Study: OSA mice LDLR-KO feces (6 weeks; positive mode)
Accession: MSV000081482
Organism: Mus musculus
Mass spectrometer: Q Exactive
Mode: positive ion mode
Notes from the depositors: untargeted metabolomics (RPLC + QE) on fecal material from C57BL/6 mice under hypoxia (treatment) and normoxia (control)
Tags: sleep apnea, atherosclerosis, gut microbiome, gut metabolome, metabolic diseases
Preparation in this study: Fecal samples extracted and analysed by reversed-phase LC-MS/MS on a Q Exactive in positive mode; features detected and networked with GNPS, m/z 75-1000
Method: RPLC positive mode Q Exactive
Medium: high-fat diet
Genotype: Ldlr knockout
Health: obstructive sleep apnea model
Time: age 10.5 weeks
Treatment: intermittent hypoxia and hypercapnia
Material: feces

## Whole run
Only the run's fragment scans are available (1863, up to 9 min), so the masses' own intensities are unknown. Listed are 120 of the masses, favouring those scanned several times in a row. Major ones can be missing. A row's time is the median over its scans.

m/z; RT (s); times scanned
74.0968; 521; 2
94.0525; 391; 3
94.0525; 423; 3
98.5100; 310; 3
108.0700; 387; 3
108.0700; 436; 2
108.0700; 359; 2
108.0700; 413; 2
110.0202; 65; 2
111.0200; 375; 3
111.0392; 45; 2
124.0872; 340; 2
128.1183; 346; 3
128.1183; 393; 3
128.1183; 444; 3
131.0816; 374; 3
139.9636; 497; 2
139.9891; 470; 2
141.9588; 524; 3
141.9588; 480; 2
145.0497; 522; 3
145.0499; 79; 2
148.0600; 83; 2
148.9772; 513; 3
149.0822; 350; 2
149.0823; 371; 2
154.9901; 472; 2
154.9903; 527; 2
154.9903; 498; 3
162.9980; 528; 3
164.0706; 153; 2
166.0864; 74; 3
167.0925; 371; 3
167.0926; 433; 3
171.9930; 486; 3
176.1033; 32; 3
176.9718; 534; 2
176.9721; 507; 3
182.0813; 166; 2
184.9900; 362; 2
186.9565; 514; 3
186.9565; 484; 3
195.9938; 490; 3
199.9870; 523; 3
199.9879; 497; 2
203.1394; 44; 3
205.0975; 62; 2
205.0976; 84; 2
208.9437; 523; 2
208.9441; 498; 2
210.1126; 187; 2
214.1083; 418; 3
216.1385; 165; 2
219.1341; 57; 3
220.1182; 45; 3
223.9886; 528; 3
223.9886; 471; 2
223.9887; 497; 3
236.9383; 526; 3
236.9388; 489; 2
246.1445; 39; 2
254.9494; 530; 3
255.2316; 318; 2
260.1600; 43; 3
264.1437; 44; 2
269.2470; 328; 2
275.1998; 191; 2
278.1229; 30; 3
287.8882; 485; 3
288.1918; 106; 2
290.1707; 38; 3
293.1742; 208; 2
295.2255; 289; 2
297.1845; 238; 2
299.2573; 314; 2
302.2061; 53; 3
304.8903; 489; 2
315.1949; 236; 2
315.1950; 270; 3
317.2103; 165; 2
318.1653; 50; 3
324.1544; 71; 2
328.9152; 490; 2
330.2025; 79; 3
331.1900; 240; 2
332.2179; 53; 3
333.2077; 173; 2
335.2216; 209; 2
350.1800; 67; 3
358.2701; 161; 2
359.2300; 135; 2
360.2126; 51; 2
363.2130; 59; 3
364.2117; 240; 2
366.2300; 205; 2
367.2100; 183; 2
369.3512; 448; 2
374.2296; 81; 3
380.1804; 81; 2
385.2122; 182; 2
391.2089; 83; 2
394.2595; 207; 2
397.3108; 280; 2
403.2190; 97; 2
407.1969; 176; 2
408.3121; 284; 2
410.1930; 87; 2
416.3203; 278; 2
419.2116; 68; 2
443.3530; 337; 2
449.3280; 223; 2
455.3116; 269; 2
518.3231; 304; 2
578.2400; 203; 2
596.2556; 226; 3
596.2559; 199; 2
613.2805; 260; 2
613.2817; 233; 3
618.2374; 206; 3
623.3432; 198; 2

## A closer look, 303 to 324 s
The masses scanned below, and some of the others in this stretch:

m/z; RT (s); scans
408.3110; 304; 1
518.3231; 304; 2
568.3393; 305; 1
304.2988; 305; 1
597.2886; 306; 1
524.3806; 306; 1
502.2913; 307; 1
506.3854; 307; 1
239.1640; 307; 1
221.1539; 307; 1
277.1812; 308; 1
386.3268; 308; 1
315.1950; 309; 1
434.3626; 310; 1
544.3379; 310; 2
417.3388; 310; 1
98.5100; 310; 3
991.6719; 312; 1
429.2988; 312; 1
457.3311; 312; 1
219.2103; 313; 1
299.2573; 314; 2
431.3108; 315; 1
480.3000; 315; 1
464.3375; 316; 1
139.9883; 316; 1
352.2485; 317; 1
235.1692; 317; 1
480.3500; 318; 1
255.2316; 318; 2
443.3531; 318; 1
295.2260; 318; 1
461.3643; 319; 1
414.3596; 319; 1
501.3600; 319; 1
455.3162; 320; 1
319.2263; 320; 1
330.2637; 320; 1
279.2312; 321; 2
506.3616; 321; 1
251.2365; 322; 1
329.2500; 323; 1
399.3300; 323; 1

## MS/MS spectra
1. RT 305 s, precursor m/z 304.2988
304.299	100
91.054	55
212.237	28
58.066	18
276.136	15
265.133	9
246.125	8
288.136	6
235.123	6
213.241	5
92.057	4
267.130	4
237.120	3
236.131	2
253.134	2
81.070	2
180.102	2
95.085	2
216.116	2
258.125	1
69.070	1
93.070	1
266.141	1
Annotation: Fragments with one fitting formula: 91.054 C7H7+, 58.066 C3H8N+. Commonly read as 91.054 (benzyl or tropylium), though other structures fit. Candidate ion formulas, none certain: C21H38N+ 0.28. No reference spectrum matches.

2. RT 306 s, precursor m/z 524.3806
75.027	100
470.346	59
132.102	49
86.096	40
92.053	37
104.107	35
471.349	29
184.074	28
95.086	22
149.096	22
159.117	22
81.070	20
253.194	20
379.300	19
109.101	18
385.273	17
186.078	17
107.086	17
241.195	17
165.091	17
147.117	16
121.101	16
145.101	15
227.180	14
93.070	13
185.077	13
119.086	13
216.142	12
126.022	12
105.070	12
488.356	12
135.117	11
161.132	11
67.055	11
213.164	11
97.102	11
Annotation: Likely formula C30H53NO4S ([M+H]+, ion C30H54NO4S+). Likely class: Steroids and steroid derivatives.
Candidates for C30H53NO4S [M+H]+, with the chance of each: CSCCNC(=O)C(C)CCCC(C)C1CCC2C3C(O)CC4CC(O)CCC4(C)C3CC(O)C12C (in silico): 22%; something else: 78%
Peak formulas, by exact mass: 488.356 C30H50NO2S+ (2 H2O lost); 470.346 C30H48NOS+ (3 H2O lost); 379.300 C27H39O+; 253.194 C19H25+; 241.195 C18H25+; 227.180 C17H23+; 216.142 C11H22NOS+; 213.164 C16H21+; 165.091 C10H13O2+; 161.132 C12H17+; 159.117 C12H15+; 149.096 C10H13O+; 147.117 C11H15+; 145.101 C11H13+; 135.117 C10H15+; 132.102 C6H14NO2+; 126.022 C2H8NO3S+; 121.101 C9H13+; 119.086 C9H11+; 109.101 C8H13+; 107.086 C8H11+; 105.070 C8H9+; 104.107 C5H14NO+; 97.102 C7H13+; 95.086 C7H11+; 93.070 C7H9+; 92.053 C3H10NS+; 86.096 C5H12N+; 81.070 C6H9+; 75.027 C3H7S+; 67.055 C5H7+

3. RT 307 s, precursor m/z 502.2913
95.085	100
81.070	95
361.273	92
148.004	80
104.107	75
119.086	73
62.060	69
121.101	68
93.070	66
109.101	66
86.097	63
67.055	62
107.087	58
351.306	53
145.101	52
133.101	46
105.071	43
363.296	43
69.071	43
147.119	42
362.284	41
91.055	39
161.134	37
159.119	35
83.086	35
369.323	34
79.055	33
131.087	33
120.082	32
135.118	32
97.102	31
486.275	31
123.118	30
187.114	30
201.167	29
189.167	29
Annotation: [M+H]+ of LPE 20:4, C25H44NO7P (rule-based lipid annotation). Double-bond position and branching are not determined.
Peak formulas, by exact mass: 486.275 C25H43O7P+•; 362.284 C19H41NO3P+; 361.273 C23H37O3+; 145.101 C11H13+; 133.101 C10H13+; 121.101 C9H13+; 119.086 C9H11+; 109.101 C8H13+; 105.071 C8H9+; 97.102 C7H13+; 95.085 C7H11+; 93.070 C7H9+; 91.055 C7H7+; 83.086 C6H11+; 81.070 C6H9+; 79.055 C6H7+; 69.071 C5H9+; 67.055 C5H7+; 62.060 C2H8NO+

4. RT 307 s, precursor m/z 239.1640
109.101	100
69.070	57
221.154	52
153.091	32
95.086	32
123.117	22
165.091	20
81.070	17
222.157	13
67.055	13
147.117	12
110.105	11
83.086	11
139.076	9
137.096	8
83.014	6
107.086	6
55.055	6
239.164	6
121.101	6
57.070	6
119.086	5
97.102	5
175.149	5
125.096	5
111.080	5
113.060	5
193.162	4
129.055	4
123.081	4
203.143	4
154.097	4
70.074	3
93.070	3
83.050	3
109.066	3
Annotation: The ion is C14H23O3+.
Peak formulas, by exact mass: 239.164 C14H23O3+ (precursor); 221.154 C14H21O2+ (H2O lost); 175.149 C13H19+ (CH2O2 + H2O lost); 165.091 C10H13O2+ (C4H10O lost); 153.091 C9H13O2+ (C5H10O lost); 147.117 C11H15+ (C3H8O3 lost); 139.076 C8H11O2+; 137.096 C9H13O+; 129.055 C6H9O3+; 125.096 C8H13O+; 123.117 C9H15+; 123.081 C8H11O+; 121.101 C9H13+; 119.086 C9H11+; 113.060 C6H9O2+; 111.080 C7H11O+; 109.101 C8H13+; 107.086 C8H11+; 97.102 C7H13+; 95.086 C7H11+; 83.086 C6H11+; 83.014 C4H3O2+; 81.070 C6H9+; 69.070 C5H9+; 67.055 C5H7+; 57.070 C4H9+; 55.055 C4H7+

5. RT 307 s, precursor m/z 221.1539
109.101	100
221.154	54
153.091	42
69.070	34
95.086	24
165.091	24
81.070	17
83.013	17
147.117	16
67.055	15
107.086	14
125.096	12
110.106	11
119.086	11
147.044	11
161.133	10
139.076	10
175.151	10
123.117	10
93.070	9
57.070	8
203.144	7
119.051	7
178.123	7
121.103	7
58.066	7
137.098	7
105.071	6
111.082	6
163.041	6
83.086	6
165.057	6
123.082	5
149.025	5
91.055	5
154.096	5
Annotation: The ion is C14H21O2+.
Peak formulas, by exact mass: 221.154 C14H21O2+ (precursor); 203.144 C14H19O+ (H2O lost); 165.091 C10H13O2+ (C4H8 lost); 161.133 C12H17+ (C2H4O2 lost); 153.091 C9H13O2+ (C5H8 lost); 147.117 C11H15+ (C3H6O2 lost); 139.076 C8H11O2+ (C6H10 lost); 125.096 C8H13O+ (C6H8O lost); 123.117 C9H15+ (C5H6O2 lost); 119.086 C9H11+; 111.082 C7H11O+; 109.101 C8H13+; 107.086 C8H11+; 95.086 C7H11+; 93.070 C7H9+; 91.055 C7H7+; 83.086 C6H11+; 83.013 C4H3O2+; 81.070 C6H9+; 69.070 C5H9+; 67.055 C5H7+; 57.070 C4H9+

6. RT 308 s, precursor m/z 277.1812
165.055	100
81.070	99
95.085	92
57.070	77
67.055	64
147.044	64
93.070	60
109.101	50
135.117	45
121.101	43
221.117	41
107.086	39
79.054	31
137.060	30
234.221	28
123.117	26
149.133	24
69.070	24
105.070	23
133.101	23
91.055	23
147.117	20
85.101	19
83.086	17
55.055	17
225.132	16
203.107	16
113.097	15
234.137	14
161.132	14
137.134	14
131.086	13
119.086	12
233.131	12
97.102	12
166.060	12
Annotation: Likely formula C17H24O3 ([M+H]+, ion C17H25O3+).
Candidates for C17H24O3 [M+H]+, with the chance of each: 3,5-Di-tert-butyl-4-hydroxycinnamic acid, (E)-, CC(C)(C)c1cc(C=CC(=O)O)cc(C(C)(C)C)c1O: 41%; something else: 59%
Peak formulas, by exact mass: 221.117 C13H17O3+ (C4H8 lost); 203.107 C13H15O2+ (C4H10O lost); 165.055 C9H9O3+; 161.132 C12H17+; 149.133 C11H17+; 147.117 C11H15+; 147.044 C9H7O2+; 137.060 C8H9O2+; 135.117 C10H15+; 133.101 C10H13+; 131.086 C10H11+; 123.117 C9H15+; 121.101 C9H13+; 119.086 C9H11+; 109.101 C8H13+; 107.086 C8H11+; 105.070 C8H9+; 97.102 C7H13+; 95.085 C7H11+; 93.070 C7H9+; 91.055 C7H7+; 85.101 C6H13+; 83.086 C6H11+; 81.070 C6H9+; 79.054 C6H7+; 69.070 C5H9+; 67.055 C5H7+; 57.070 C4H9+; 55.055 C4H7+

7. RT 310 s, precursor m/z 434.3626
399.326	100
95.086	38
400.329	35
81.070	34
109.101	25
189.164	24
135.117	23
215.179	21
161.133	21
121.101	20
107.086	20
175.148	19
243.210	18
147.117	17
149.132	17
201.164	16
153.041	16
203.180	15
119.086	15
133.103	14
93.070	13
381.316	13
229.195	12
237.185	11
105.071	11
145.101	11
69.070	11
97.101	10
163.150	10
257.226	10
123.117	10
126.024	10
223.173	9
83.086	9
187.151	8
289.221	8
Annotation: The ion is C27H48NO3+.
Peak formulas, by exact mass: 399.326 C27H43O2+ (H2O + NH3 lost); 381.316 C27H41O+ (2 H2O + NH3 lost); 257.226 C19H29+; 243.210 C18H27+; 237.185 C15H25O2+; 229.195 C17H25+; 215.179 C16H23+; 203.180 C15H23+; 201.164 C15H21+; 189.164 C14H21+; 175.148 C13H19+; 161.133 C12H17+; 149.132 C11H17+; 147.117 C11H15+; 145.101 C11H13+; 135.117 C10H15+; 123.117 C9H15+; 121.101 C9H13+; 119.086 C9H11+; 109.101 C8H13+; 107.086 C8H11+; 105.071 C8H9+; 97.101 C7H13+; 95.086 C7H11+; 93.070 C7H9+; 83.086 C6H11+; 81.070 C6H9+; 69.070 C5H9+

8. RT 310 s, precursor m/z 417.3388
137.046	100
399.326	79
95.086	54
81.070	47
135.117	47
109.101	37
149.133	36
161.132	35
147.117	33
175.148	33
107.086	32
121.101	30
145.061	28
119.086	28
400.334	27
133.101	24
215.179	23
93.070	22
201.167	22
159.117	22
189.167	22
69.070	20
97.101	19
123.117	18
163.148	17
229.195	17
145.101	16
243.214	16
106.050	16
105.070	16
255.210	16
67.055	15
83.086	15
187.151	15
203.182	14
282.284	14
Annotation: The ion is C27H45O3+. Likely class: Steroids and steroid derivatives.
Peak formulas, by exact mass: 400.334 C27H44O2+•; 399.326 C27H43O2+ (H2O lost); 255.210 C19H27+; 229.195 C17H25+; 215.179 C16H23+; 175.148 C13H19+; 163.148 C12H19+; 161.132 C12H17+; 159.117 C12H15+; 149.133 C11H17+; 147.117 C11H15+; 145.101 C11H13+; 135.117 C10H15+; 133.101 C10H13+; 123.117 C9H15+; 121.101 C9H13+; 119.086 C9H11+; 109.101 C8H13+; 107.086 C8H11+; 105.070 C8H9+; 97.101 C7H13+; 95.086 C7H11+; 93.070 C7H9+; 83.086 C6H11+; 81.070 C6H9+; 69.070 C5H9+; 67.055 C5H7+

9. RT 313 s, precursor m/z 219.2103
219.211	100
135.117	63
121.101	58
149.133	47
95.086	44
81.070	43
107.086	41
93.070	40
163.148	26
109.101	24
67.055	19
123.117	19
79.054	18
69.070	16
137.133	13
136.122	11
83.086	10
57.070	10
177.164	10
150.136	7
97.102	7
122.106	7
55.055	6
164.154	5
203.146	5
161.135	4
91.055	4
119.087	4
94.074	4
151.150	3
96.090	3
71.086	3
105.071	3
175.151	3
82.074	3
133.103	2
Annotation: The ion is C16H27+.
Peak formulas, by exact mass: 219.211 C16H27+ (precursor); 177.164 C13H21+ (C3H6 lost); 163.148 C12H19+ (C4H8 lost); 149.133 C11H17+ (C5H10 lost); 137.133 C10H17+ (C6H10 lost); 135.117 C10H15+ (C6H12 lost); 123.117 C9H15+ (C7H12 lost); 121.101 C9H13+ (C7H14 lost); 109.101 C8H13+; 107.086 C8H11+; 105.071 C8H9+; 97.102 C7H13+; 95.086 C7H11+; 93.070 C7H9+; 91.055 C7H7+; 83.086 C6H11+; 81.070 C6H9+; 79.054 C6H7+; 71.086 C5H11+; 69.070 C5H9+; 67.055 C5H7+; 57.070 C4H9+; 55.055 C4H7+

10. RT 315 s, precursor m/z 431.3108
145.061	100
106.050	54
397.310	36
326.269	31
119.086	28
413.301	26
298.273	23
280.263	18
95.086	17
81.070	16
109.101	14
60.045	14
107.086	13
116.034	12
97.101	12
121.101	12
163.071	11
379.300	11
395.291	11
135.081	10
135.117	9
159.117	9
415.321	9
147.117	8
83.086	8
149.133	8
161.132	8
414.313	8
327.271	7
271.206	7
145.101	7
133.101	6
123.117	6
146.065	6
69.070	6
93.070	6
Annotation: Likely formula C22H42N2O6 ([M+H]+, ion C22H43N2O6+). Likely class: Carboxylic acids and derivatives.
Candidates for C22H42N2O6 [M+H]+, with the chance of each: N-3-hydroxy-13-methyl-hexadecanoyl glycyl-serine, CC(C)CCCCCCCCCCCC(O)CC(=O)NCC(=O)NC(CO)C(=O)O: 17%; CCCCCCCCCCCCCCC(O)CC(=O)NCC(=O)NC(CO)C(=O)O (in silico): 3%; something else: 80%
Peak formulas, by exact mass: 413.301 C22H41N2O5+ (H2O lost); 395.291 C22H39N2O4+ (2 H2O lost); 326.269 C19H36NO3+; 298.273 C18H36NO2+; 280.263 C18H34NO+; 271.206 C19H27O+; 163.071 C5H11N2O4+; 161.132 C12H17+; 159.117 C12H15+; 149.133 C11H17+; 147.117 C11H15+; 145.101 C11H13+; 145.061 C5H9N2O3+; 135.117 C10H15+; 135.081 C9H11O+; 133.101 C10H13+; 123.117 C9H15+; 121.101 C9H13+; 119.086 C9H11+; 116.034 C4H6NO3+; 109.101 C8H13+; 107.086 C8H11+; 106.050 C3H8NO3+; 97.101 C7H13+; 95.086 C7H11+; 93.070 C7H9+; 83.086 C6H11+; 81.070 C6H9+; 69.070 C5H9+; 60.045 C2H6NO+

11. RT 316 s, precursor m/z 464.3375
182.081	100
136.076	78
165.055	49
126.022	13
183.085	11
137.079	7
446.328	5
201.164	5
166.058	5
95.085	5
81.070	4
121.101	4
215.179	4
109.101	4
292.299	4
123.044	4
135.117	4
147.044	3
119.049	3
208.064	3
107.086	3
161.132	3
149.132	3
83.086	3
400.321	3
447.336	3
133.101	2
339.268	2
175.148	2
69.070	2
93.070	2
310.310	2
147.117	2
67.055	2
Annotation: Likely formula C27H45NO5 ([M+H]+, ion C27H46NO5+). Likely class: Carboxylic acids and derivatives.
Peak formulas, by exact mass: 446.328 C27H44NO4+ (H2O lost); 215.179 C16H23+; 201.164 C15H21+; 182.081 C9H12NO3+; 165.055 C9H9O3+; 136.076 C8H10NO+; 121.101 C9H13+; 109.101 C8H13+; 95.085 C7H11+; 81.070 C6H9+

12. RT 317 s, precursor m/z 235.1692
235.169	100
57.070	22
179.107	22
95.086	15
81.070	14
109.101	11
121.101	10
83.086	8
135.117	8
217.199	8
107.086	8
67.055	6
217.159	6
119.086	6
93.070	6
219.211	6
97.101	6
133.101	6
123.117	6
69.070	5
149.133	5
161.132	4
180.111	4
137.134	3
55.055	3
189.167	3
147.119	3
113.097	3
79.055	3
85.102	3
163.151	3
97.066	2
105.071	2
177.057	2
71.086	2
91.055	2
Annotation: The ion is C15H23O2+.
Peak formulas, by exact mass: 235.169 C15H23O2+ (precursor); 217.159 C15H21O+ (H2O lost); 179.107 C11H15O2+ (C4H8 lost); 161.132 C12H17+ (C3H6O2 lost); 149.133 C11H17+ (C4H6O2 lost); 135.117 C10H15+; 133.101 C10H13+; 123.117 C9H15+; 121.101 C9H13+; 119.086 C9H11+; 109.101 C8H13+; 107.086 C8H11+; 97.101 C7H13+; 97.066 C6H9O+; 95.086 C7H11+; 93.070 C7H9+; 91.055 C7H7+; 85.102 C6H13+; 83.086 C6H11+; 81.070 C6H9+; 79.055 C6H7+; 71.086 C5H11+; 69.070 C5H9+; 67.055 C5H7+; 57.070 C4H9+; 55.055 C4H7+

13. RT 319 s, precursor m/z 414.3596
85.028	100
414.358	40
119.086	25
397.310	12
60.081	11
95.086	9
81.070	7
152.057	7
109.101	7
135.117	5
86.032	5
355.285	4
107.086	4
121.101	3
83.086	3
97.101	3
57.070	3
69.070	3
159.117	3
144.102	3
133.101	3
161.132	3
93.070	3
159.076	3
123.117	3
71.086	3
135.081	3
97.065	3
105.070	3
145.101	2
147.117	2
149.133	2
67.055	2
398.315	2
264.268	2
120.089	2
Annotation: [M+H]+ of CAR 17:0, C24H47NO4 (rule-based lipid annotation). The spectrum gives chain length, not branching or attachment site.
Peak formulas, by exact mass: 414.358 C24H48NO4+ (precursor); 355.285 C21H39O4+ (C3H9N lost); 135.117 C10H15+; 119.086 C9H11+; 109.101 C8H13+; 107.086 C8H11+; 95.086 C7H11+; 85.028 C4H5O2+; 81.070 C6H9+; 60.081 C3H10N+

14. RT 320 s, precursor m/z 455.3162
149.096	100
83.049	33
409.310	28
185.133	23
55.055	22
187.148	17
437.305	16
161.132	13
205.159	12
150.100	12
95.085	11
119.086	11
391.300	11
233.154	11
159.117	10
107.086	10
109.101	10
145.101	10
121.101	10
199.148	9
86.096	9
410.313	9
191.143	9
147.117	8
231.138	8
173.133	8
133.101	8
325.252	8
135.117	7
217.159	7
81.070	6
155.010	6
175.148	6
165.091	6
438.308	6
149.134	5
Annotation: The ion is C29H43O4+.
Peak formulas, by exact mass: 437.305 C29H41O3+ (H2O lost); 409.310 C28H41O2+ (CH2O2 lost); 391.300 C28H39O+ (CH2O2 + H2O lost); 325.252 C23H33O+; 233.154 C15H21O2+; 231.138 C15H19O2+; 217.159 C15H21O+; 205.159 C14H21O+; 199.148 C15H19+; 191.143 C13H19O+; 187.148 C14H19+; 185.133 C14H17+; 175.148 C13H19+; 173.133 C13H17+; 165.091 C10H13O2+; 161.132 C12H17+; 159.117 C12H15+; 149.096 C10H13O+; 147.117 C11H15+; 145.101 C11H13+; 135.117 C10H15+; 133.101 C10H13+; 121.101 C9H13+; 119.086 C9H11+; 109.101 C8H13+; 107.086 C8H11+; 95.085 C7H11+; 83.049 C5H7O+; 81.070 C6H9+; 55.055 C4H7+

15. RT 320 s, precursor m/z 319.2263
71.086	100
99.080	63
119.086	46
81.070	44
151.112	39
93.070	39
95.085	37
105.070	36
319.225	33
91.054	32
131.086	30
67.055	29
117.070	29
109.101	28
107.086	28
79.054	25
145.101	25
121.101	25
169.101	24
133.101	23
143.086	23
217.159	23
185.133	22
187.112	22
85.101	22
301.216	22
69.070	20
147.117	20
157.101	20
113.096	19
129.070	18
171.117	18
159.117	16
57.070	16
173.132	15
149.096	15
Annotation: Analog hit: FA 20:4;O | [M+H-H2O]+ | delta +15.9949 | +O. (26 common, 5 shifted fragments) That gives C20H31O3+. The formula is firmer than the structure.
Peak formulas, by exact mass: 319.225 C20H31O3+ (precursor); 301.216 C20H29O2+ (H2O lost); 217.159 C15H21O+; 187.112 C13H15O+; 173.132 C13H17+; 171.117 C13H15+; 159.117 C12H15+; 157.101 C12H13+; 151.112 C10H15O+; 149.096 C10H13O+; 147.117 C11H15+; 145.101 C11H13+; 143.086 C11H11+; 133.101 C10H13+; 131.086 C10H11+; 129.070 C10H9+; 121.101 C9H13+; 119.086 C9H11+; 117.070 C9H9+; 109.101 C8H13+; 107.086 C8H11+; 105.070 C8H9+; 99.080 C6H11O+; 95.085 C7H11+; 93.070 C7H9+; 91.054 C7H7+; 81.070 C6H9+; 79.054 C6H7+; 71.086 C5H11+; 69.070 C5H9+; 67.055 C5H7+; 57.070 C4H9+

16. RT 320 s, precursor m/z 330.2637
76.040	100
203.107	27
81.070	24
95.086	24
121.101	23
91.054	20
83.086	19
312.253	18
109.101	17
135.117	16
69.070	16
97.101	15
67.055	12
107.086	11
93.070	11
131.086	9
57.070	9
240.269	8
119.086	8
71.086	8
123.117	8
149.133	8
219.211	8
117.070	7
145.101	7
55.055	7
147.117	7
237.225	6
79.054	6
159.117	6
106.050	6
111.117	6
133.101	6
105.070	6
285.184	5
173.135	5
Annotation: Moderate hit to 3-hydroxyhexadecanoyl glycine, CCCCCCCCCCCCCC(O)CC(=O)NCC(=O)O; C18H35NO4 as [M+H]+. The formula is firmer than the structure. Branching and double-bond position are not determined by this spectrum. Belongs to Carboxylic acids and derivatives.
Peak formulas, by exact mass: 312.253 C18H34NO3+ (H2O lost); 219.211 C16H27+; 149.133 C11H17+; 135.117 C10H15+; 123.117 C9H15+; 121.101 C9H13+; 111.117 C8H15+; 109.101 C8H13+; 107.086 C8H11+; 97.101 C7H13+; 95.086 C7H11+; 93.070 C7H9+; 83.086 C6H11+; 81.070 C6H9+; 79.054 C6H7+; 76.040 C2H6NO2+; 71.086 C5H11+; 69.070 C5H9+; 67.055 C5H7+; 57.070 C4H9+; 55.055 C4H7+

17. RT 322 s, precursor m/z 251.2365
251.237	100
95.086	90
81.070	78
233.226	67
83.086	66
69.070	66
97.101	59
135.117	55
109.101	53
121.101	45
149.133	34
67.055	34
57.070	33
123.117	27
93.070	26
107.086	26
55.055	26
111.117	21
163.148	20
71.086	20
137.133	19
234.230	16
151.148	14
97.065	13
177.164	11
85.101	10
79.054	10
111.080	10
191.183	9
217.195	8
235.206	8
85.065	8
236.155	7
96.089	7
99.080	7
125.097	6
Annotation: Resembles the [M+H-H2O]+ spectrum of FA 18:1 (m/z 265.2526); the precursor differs by -CH2. 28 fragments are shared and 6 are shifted. That gives C17H31O+.
Peak formulas, by exact mass: 251.237 C17H31O+ (precursor); 233.226 C17H29+ (H2O lost); 177.164 C13H21+ (C4H10O lost); 163.148 C12H19+ (C5H12O lost); 151.148 C11H19+; 149.133 C11H17+; 137.133 C10H17+; 135.117 C10H15+; 125.097 C8H13O+; 123.117 C9H15+; 121.101 C9H13+; 111.117 C8H15+; 111.080 C7H11O+; 109.101 C8H13+; 107.086 C8H11+; 99.080 C6H11O+; 97.101 C7H13+; 97.065 C6H9O+; 95.086 C7H11+; 93.070 C7H9+; 85.101 C6H13+; 85.065 C5H9O+; 83.086 C6H11+; 81.070 C6H9+; 79.054 C6H7+; 71.086 C5H11+; 69.070 C5H9+; 67.055 C5H7+; 57.070 C4H9+; 55.055 C4H7+

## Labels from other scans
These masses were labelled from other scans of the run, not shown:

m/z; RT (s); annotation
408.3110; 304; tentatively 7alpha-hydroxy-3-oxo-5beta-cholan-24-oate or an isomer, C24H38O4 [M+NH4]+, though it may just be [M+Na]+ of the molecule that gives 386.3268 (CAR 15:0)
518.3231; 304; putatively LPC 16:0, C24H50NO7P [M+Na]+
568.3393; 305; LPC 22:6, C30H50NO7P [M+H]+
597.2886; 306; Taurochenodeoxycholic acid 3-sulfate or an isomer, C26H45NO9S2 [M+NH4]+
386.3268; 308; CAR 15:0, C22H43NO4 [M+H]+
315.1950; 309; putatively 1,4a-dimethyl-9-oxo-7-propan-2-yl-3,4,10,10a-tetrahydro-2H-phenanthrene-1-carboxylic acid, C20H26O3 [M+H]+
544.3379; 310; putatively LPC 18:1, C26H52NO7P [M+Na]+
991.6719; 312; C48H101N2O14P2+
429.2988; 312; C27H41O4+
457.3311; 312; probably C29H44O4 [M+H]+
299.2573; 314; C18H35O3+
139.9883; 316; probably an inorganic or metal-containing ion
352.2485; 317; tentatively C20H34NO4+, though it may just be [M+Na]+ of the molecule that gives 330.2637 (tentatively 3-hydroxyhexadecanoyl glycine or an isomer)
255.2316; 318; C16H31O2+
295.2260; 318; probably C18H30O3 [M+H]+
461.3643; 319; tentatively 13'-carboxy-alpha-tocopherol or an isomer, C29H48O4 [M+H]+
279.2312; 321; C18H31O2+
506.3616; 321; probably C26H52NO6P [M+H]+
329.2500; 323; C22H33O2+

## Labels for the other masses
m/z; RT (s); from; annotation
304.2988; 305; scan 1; unknown
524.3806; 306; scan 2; probably C30H53NO4S [M+H]+
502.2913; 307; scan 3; LPE 20:4, C25H44NO7P [M+H]+
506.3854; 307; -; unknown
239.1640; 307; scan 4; C14H23O3+
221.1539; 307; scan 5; C14H21O2+
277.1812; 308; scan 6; probably C17H24O3 [M+H]+
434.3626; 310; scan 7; C27H48NO3+
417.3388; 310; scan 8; C27H45O3+
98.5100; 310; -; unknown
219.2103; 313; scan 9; C16H27+
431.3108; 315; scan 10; probably C22H42N2O6 [M+H]+
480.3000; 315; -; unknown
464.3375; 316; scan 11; probably C27H45NO5 [M+H]+
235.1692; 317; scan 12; C15H23O2+
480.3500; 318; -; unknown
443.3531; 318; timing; probably [M+H-H2O]+ of the molecule that gives 461.3643 (tentatively 13'-carboxy-alpha-tocopherol or an isomer)
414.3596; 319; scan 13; CAR 17:0, C24H47NO4 [M+H]+
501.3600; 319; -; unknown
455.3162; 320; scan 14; C29H43O4+
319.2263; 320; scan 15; C20H31O3+
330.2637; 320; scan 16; tentatively 3-hydroxyhexadecanoyl glycine or an isomer, C18H35NO4 [M+H]+
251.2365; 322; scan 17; C17H31O+
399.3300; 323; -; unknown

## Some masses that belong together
- At 319 s, 2 masses probably come from one molecule, tentatively 13'-carboxy-alpha-tocopherol or an isomer (C29H48O4): 461.3643 [M+H]+ and 443.3531 [M+H-H2O]+.